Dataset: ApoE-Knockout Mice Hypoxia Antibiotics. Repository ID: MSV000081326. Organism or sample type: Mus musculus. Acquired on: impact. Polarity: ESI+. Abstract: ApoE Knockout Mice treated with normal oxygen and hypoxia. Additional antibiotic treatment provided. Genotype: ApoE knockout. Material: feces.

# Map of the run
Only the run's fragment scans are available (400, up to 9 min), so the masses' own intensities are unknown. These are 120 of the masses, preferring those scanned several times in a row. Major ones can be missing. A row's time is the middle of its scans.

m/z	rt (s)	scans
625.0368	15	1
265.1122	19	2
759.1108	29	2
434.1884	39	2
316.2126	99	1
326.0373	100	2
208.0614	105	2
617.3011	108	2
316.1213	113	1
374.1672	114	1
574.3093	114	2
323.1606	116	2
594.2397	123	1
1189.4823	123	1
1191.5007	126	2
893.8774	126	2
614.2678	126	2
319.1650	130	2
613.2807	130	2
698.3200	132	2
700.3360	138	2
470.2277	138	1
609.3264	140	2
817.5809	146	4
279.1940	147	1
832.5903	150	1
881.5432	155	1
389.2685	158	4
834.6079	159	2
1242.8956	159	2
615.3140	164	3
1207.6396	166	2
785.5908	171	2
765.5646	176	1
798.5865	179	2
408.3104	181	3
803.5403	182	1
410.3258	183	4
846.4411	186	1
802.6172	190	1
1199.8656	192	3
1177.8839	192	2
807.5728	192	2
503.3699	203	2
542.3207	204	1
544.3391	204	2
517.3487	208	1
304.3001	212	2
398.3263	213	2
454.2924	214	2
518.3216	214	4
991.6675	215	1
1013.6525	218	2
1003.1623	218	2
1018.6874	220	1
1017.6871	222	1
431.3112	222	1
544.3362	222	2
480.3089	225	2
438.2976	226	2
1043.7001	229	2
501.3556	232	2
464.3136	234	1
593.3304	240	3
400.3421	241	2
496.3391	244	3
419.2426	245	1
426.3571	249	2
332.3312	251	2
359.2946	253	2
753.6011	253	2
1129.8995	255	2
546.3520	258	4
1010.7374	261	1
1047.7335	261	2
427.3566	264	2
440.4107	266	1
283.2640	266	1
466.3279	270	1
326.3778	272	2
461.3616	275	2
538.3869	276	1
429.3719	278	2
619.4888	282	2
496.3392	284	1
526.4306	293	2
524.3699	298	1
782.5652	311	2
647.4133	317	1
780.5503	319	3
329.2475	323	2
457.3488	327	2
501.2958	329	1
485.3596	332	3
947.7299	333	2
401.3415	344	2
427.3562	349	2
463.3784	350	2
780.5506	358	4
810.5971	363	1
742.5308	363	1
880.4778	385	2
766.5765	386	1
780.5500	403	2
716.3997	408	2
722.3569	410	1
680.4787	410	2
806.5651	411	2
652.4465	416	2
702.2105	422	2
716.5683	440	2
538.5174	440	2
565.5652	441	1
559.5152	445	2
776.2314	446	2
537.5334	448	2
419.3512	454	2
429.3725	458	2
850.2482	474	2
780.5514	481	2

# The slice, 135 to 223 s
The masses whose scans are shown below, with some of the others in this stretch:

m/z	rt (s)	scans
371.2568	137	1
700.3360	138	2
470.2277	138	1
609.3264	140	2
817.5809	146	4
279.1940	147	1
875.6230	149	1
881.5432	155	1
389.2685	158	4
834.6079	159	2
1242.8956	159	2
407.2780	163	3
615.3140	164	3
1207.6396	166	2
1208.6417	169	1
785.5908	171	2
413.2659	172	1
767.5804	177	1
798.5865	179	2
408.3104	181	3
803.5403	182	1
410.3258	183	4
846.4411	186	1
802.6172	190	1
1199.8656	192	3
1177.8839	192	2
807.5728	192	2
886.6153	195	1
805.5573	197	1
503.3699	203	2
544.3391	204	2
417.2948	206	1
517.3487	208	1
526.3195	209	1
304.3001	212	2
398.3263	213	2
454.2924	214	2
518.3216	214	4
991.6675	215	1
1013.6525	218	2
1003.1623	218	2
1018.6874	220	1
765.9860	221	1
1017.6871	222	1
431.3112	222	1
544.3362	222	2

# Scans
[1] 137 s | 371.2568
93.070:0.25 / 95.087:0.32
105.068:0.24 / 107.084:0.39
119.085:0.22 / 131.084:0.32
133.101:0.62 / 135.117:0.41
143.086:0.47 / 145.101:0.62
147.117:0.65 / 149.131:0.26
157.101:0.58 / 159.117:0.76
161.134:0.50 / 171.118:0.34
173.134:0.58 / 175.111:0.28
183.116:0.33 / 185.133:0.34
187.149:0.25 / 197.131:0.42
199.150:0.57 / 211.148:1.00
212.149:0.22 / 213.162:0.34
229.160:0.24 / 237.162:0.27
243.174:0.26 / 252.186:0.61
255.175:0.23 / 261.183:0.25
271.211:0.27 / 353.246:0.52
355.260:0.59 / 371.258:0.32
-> The ion is C24H35O3+. Estimated probability 0.98. Class: Steroids and steroid derivatives. A better scan would help confirm this.
Peak assignments:
  93.070: C7H9+
  95.087: C7H11+
  107.084: C8H11+
  119.085: C9H11+
  133.101: C10H13+
  135.117: C10H15+
  143.086: C11H11+
  145.101: C11H13+
  147.117: C11H15+
  157.101: C12H13+
  159.117: C12H15+
  161.134: C12H17+
  171.118: C13H15+
  173.134: C13H17+
  175.111: C12H15O+
  183.116: C14H15+
  185.133: C14H17+
  187.149: C14H19+
  211.148: C16H19+
  213.162: C16H21+
  229.160: C16H21O+
  237.162: C18H21+
  243.174: C17H23O+
  252.186: C19H24+•
  255.175: C18H23O+
  261.183: C17H25O2+
  353.246: C24H33O2+ loss of H2O
  371.258: C24H35O3+ precursor

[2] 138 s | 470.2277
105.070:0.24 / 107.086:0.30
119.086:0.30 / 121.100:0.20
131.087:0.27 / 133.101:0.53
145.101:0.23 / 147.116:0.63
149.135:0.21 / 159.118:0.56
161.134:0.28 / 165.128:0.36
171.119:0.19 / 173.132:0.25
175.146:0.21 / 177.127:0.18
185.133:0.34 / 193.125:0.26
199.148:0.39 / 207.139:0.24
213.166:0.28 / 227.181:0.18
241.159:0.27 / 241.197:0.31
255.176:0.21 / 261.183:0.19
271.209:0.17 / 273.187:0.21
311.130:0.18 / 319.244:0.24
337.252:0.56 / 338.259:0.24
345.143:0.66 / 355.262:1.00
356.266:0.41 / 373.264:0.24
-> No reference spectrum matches. No confident formula. Small ions: 173.132 C13H17+, 161.134 C12H17+, 159.118 C12H15+, 145.101 C11H13+, 133.101 C10H13+, 119.086 C9H11+, 107.086 C8H11+, 105.070 C8H9+.

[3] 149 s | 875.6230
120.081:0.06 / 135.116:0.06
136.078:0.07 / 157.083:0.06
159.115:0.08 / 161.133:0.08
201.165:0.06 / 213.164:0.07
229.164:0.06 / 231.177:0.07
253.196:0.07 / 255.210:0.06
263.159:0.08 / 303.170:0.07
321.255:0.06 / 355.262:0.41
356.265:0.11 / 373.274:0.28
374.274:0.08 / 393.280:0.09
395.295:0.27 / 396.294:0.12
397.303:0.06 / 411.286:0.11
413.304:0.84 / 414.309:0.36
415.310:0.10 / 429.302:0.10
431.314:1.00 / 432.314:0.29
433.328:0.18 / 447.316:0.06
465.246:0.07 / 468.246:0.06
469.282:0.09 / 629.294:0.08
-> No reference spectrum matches. No confident formula. Small ions: 161.133 C12H17+, 120.081 C8H10N+.

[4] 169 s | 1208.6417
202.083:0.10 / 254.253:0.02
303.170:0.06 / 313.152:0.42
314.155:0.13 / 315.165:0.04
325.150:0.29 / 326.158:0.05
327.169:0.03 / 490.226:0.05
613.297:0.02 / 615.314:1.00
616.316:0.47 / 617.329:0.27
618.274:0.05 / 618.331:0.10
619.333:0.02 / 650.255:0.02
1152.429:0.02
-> The ion is C66H88N8NaO12+. What was isolated is the M+1 isotope of that ion.

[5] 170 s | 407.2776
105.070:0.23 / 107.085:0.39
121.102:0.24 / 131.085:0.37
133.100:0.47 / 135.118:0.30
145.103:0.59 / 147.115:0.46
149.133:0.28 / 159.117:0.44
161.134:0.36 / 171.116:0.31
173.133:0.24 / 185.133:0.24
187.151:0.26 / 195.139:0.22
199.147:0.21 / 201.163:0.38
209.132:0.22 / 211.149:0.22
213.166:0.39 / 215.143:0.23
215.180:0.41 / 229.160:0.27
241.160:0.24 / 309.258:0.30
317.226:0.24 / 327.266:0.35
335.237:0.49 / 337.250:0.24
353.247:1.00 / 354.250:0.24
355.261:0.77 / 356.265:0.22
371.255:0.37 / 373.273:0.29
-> C24H39O5+; most likely C24H38O5 as [M+H]+. No structure assigned. Estimated probability 0.85. Class: Steroids and steroid derivatives.
Peak assignments:
  105.070: C8H9+
  107.085: C8H11+
  121.102: C9H13+
  131.085: C10H11+
  135.118: C10H15+
  149.133: C11H17+
  159.117: C12H15+
  171.116: C13H15+
  173.133: C13H17+
  185.133: C14H17+
  195.139: C12H19O2+
  199.147: C15H19+
  201.163: C15H21+
  209.132: C16H17+
  211.149: C16H19+
  215.143: C15H19O+
  215.180: C16H23+
  229.160: C16H21O+
  309.258: C23H33+
  317.226: C24H29+
  335.237: C24H31O+
  353.247: C24H33O2+ loss of 3 H2O
Chance of each structure for C24H38O5 [M+H]+:
  3-Dehydrocholic acid, CC(CCC(=O)O)C1CCC2C3C(O)CC4CC(=O)CCC4(C)C3CC(O)C12C 18%
  6alpha,7alpha-Dihydroxy-3-oxo-5beta-cholan-24-oic Acid, CC(CCC(=O)O)C1CCC2C3C(O)C(O)C4CC(=O)CCC4(C)C3CCC12C 8%
  CC(CCC(=O)O)C1CCC2C3C(O)CC4CC(O)CCC4(C)C3C(=O)CC12C 4%
  CC(CCC(=O)O)C1CC(=O)C2C3CCC4CC(O)CCC4(C)C3CC(O)C12C 3%
  other 67%

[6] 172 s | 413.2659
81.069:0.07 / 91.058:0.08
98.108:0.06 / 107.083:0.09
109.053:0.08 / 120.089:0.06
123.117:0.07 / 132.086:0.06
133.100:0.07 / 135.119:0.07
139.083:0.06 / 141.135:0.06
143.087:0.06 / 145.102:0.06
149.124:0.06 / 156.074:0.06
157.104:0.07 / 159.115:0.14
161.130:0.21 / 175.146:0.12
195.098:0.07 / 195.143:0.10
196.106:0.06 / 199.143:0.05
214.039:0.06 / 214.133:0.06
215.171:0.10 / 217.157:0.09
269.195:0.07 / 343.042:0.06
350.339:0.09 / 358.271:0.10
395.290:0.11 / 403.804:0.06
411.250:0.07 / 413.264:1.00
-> Tentative composition C24H38NaO4+.

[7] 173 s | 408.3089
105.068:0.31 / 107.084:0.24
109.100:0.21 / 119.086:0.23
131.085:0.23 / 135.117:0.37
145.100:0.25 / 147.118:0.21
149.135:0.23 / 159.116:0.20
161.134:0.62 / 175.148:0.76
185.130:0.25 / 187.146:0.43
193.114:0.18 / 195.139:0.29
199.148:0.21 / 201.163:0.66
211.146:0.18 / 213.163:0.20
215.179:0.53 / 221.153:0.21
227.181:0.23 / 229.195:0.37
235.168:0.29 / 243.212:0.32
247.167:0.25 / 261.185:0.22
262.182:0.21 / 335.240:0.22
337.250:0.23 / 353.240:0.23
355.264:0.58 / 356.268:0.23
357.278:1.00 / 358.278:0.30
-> Tentative composition C24H42NO4+. Estimated probability 0.84. Class: Steroids and steroid derivatives.
Peak assignments:
  119.086: C9H11+
  131.085: C10H11+
  135.117: C10H15+
  147.118: C11H15+
  159.116: C12H15+
  161.134: C12H17+
  175.148: C13H19+
  195.139: C12H19O2+
  199.148: C15H19+
  201.163: C15H21+
  213.163: C16H21+
  215.179: C16H23+
  221.153: C14H21O2+
  229.195: C17H25+
  235.168: C15H23O2+
  243.212: C18H27+
  261.185: C17H25O2+
  262.182: C16H24NO2+
  355.264: C24H35O2+ loss of 2 H2O + NH3

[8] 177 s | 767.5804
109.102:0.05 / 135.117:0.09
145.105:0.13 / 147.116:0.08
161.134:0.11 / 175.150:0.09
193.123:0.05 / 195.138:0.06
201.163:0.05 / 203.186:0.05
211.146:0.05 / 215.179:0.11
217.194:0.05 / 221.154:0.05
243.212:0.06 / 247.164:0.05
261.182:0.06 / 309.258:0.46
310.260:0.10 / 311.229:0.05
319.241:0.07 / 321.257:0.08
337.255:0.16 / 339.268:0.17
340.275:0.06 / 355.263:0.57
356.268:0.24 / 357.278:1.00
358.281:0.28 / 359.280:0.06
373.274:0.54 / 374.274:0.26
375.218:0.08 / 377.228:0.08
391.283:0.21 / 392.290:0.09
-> Tentatively CC(CCC(=O)OC1CCC2(C)C(C1)CC(O)C1C2CCC2(C)C(C(C)CCC(=O)O)CCC12)C1CCC2C3C(O)CC4CC(O)CCC4(C)C3CCC12C or a related isomer (C48H78O7, [M+H]+). Estimated probability 0.52. Class: Steroids and steroid derivatives.
Peak assignments:
  109.102: C8H13+
  135.117: C10H15+
  193.123: C12H17O2+
  195.138: C12H19O2+
  201.163: C15H21+
  215.179: C16H23+
  217.194: C16H25+
  221.154: C14H21O2+
  243.212: C18H27+
  309.258: C23H33+
  319.241: C24H31+
  321.257: C24H33+
  337.255: C24H33O+
  339.268: C24H35O+
  355.263: C24H35O2+
  357.278: C24H37O2+
  359.280: C20H39O5+
  373.274: C24H37O3+
  375.218: C22H31O5+
  377.228: C29H29+
  391.283: C24H39O4+
Chance of each structure for C48H78O7 [M+H]+:
  CC(CCC(=O)OC1CCC2(C)C(CCC3C2CC(O)C2(C)C(C(C)CCC(=O)O)CCC32)C1)C1CCC2C3CCC4CC(O)CCC4(C)C3CC(O)C12C 10%
  CC(CCC(=O)OC1CCC2(C)C(C1)CC(O)C1C2CCC2(C)C(C(C)CCC(=O)O)CCC12)C1CCC2C3C(O)CC4CC(O)CCC4(C)C3CCC12C 10%
  CC(CCC(=O)O)C1CCC2C3C(O)CC4CC(OC(=O)CCC(C)C5CCC6C7CCC8CC(O)CCC8(C)C7CC(O)C56C)CCC4(C)C3CCC12C 4%
  CC(CCC(=O)OC1CCC2(C)C(CCC3C2CC(O)C2(C)C(C(C)CCC(=O)O)CCC32)C1)C1CCC2C3C(O)CC4CC(O)CCC4(C)C3CCC12C 3%
  other 73%

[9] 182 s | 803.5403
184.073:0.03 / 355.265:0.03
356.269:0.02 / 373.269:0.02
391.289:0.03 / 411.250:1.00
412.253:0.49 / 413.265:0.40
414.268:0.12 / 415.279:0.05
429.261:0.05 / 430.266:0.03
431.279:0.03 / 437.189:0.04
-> Tentative composition C48H76NaO8+. A better scan would help confirm this. Estimated probability 0.77.
Peak assignments:
  411.250: C24H36NaO4+
  413.265: C24H38NaO4+
  415.279: C24H40NaO4+

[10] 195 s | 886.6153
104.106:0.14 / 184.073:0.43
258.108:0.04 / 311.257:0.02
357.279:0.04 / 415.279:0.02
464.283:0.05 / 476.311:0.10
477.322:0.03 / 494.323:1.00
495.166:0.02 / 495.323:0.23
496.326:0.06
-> Tentative composition C48H89NO11P+. A better scan would help confirm this. Estimated probability 0.75.
Peak assignments:
  104.106: C5H14NO+
  184.073: C5H15NO4P+
  357.279: C24H37O2+
  494.323: C24H49NO7P+
  495.323: C28H48O5P+

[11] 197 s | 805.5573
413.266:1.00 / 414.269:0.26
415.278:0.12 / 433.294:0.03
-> Tentative composition C48H78NaO8+. This ion alone may not settle the call. Estimated probability 0.73.

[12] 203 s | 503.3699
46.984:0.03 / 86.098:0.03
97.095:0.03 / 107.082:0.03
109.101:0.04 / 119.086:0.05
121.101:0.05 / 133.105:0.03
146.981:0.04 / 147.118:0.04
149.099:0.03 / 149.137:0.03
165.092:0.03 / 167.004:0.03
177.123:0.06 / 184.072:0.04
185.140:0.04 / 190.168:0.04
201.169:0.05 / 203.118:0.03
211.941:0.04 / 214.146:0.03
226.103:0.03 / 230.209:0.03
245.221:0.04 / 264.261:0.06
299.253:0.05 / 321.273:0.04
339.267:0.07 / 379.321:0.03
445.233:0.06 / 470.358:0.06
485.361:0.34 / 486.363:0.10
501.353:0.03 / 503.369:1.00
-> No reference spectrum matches. No confident formula. Mass differences fit H2O to 485.361. Small ions: 147.118 C11H15+, 121.101 C9H13+, 119.086 C9H11+.

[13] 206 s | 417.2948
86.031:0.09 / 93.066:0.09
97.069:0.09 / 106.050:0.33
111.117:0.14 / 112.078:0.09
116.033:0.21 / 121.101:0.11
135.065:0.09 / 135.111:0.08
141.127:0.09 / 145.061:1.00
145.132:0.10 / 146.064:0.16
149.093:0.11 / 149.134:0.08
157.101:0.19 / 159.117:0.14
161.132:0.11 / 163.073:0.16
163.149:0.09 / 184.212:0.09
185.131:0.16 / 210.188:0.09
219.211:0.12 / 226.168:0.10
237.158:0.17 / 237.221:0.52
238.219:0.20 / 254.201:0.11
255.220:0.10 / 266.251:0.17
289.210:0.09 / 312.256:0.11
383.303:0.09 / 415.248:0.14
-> Tentative composition C21H41N2O6+. A better scan would help confirm this. Estimated probability 0.77.
Peak assignments:
  93.066: C2H9N2O2+
  106.050: C3H8NO3+
  111.117: C8H15+
  121.101: C9H13+
  135.065: C5H11O4+
  141.127: C9H17O+
  145.061: C5H9N2O3+
  149.093: C5H13N2O3+
  157.101: C12H13+
  159.117: C12H15+
  161.132: C12H17+
  163.149: C12H19+
  219.211: C16H27+
  237.221: C16H29O+
  312.256: C18H34NO3+

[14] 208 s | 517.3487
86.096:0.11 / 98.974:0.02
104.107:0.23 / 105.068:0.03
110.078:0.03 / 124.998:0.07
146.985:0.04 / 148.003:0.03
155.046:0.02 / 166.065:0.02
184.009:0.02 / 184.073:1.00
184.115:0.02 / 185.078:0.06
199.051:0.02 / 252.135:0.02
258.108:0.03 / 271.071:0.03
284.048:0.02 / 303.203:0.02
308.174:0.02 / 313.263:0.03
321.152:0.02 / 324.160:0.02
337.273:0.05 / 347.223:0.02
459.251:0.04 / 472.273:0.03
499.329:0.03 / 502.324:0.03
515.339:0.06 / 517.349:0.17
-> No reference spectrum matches. No confident formula. Small ions: 104.107 C5H14NO+, 86.096 C5H12N+.

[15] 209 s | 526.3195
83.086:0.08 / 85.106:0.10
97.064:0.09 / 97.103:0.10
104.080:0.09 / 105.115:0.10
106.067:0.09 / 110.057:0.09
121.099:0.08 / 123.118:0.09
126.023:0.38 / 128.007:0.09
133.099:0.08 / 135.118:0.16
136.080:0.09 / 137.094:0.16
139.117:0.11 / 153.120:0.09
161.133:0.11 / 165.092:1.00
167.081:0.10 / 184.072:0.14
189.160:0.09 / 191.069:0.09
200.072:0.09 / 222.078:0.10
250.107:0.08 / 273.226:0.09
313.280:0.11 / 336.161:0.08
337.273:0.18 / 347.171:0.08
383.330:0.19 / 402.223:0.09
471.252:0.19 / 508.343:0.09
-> Tentative composition C28H48NO6S+. Estimated probability 0.80.
Peak assignments:
  83.086: C6H11+
  126.023: C2H8NO3S+
  136.080: C5H14NOS+
  161.133: C12H17+
  165.092: C10H13O2+
  191.069: C11H11O3+
  222.078: C8H16NO4S+
  250.107: C13H16NO4+
  273.226: C16H33OS+
  336.161: C18H26NO3S+
  337.273: C21H37O3+
  383.330: C27H43O+
Chance of each structure:
  CCC1C(O)C2C3CCC(C(C)CCC(=O)NCCS(=O)(=O)O)C3(C)CC(O)C2C2(C)CCC(O)CC12 as [M+H-H2O]+ 7%
  Cc1c(C)c2c(c(C)c1O)CCC(C)(CCCC(C)CCCC(C)CCC(=O)NCCS(=O)(=O)O)O2 as [M+H]+ (in silico) 3%
  other 90%

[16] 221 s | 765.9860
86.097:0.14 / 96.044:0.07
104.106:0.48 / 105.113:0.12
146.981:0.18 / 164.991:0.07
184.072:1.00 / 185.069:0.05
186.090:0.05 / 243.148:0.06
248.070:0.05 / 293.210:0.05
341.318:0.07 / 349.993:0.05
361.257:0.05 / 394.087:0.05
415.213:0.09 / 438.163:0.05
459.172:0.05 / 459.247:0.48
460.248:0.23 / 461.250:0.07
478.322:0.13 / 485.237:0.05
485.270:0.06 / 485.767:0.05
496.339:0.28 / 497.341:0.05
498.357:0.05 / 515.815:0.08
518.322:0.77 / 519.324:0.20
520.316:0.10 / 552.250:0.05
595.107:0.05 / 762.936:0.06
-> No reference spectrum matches. No confident formula. Small ions: 105.113 C3H13N4+, 104.106 C5H14NO+, 86.097 C5H12N+.

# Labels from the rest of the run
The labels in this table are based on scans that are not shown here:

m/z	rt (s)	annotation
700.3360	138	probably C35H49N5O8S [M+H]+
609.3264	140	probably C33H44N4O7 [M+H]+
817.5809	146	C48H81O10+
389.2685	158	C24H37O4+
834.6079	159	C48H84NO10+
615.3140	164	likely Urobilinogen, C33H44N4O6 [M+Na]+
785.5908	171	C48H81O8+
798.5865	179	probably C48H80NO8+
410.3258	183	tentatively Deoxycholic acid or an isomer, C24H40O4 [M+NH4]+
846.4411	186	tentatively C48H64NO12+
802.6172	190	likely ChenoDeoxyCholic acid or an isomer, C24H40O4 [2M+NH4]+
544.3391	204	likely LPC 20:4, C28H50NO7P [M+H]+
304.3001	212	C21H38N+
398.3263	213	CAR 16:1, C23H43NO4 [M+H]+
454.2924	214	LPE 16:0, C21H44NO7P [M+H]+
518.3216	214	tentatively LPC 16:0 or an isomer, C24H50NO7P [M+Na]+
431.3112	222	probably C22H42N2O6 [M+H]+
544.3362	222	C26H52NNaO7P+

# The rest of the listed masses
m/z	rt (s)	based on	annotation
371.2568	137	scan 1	probably C24H35O3+
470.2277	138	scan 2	unknown
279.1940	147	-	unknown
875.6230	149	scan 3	unknown
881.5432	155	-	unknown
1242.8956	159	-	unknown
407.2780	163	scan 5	probably C24H38O5 [M+H]+
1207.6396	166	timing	probably [2M+Na]+ of the molecule that gives 615.3140 (likely Urobilinogen)
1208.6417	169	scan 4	perhaps an isotope peak of C66H88N8NaO12+
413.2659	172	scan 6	tentatively C24H38NaO4+
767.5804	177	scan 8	tentatively CC(CCC(=O)OC1CCC2(C)C(C1)CC(O)C1C2CCC2(C)C(C(C)CCC(=O)O)CCC12)C1CCC2C3C(O)CC4CC(O)CCC4(C)C3CCC12C or an isomer, C48H78O7 [M+H]+
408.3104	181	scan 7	tentatively C24H42NO4+
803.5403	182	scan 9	tentatively C48H76NaO8+
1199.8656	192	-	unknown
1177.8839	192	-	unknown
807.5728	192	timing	probably [2M+Na]+ of the molecule that gives 802.6172 (likely ChenoDeoxyCholic acid or an isomer)
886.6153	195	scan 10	tentatively C48H89NO11P+
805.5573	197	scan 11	tentatively C48H78NaO8+
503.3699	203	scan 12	unknown
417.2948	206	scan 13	tentatively C21H41N2O6+
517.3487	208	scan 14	unknown
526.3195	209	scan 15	tentatively C28H48NO6S+
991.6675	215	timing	probably [2M+H]+ of the molecule that gives 518.3216 (tentatively LPC 16:0 or an isomer)
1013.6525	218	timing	probably [2M+Na]+ of the molecule that gives 518.3216 (tentatively LPC 16:0 or an isomer)
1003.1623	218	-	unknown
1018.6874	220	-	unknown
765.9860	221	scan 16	unknown
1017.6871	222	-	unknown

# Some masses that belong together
- At 164 s, 2 masses probably come from one molecule, likely Urobilinogen (C33H44N4O6): 615.3140 [M+Na]+ and 1207.6396 [2M+Na]+.
- At 190 s, 2 masses probably come from one molecule, likely ChenoDeoxyCholic acid or an isomer (C24H40O4): 802.6172 [2M+NH4]+ and 807.5728 [2M+Na]+.
- At 214 s, 3 masses probably come from one molecule, tentatively LPC 16:0 or an isomer (C24H50NO7P): 518.3216 [M+Na]+, 991.6675 [2M+H]+ and 1013.6525 [2M+Na]+.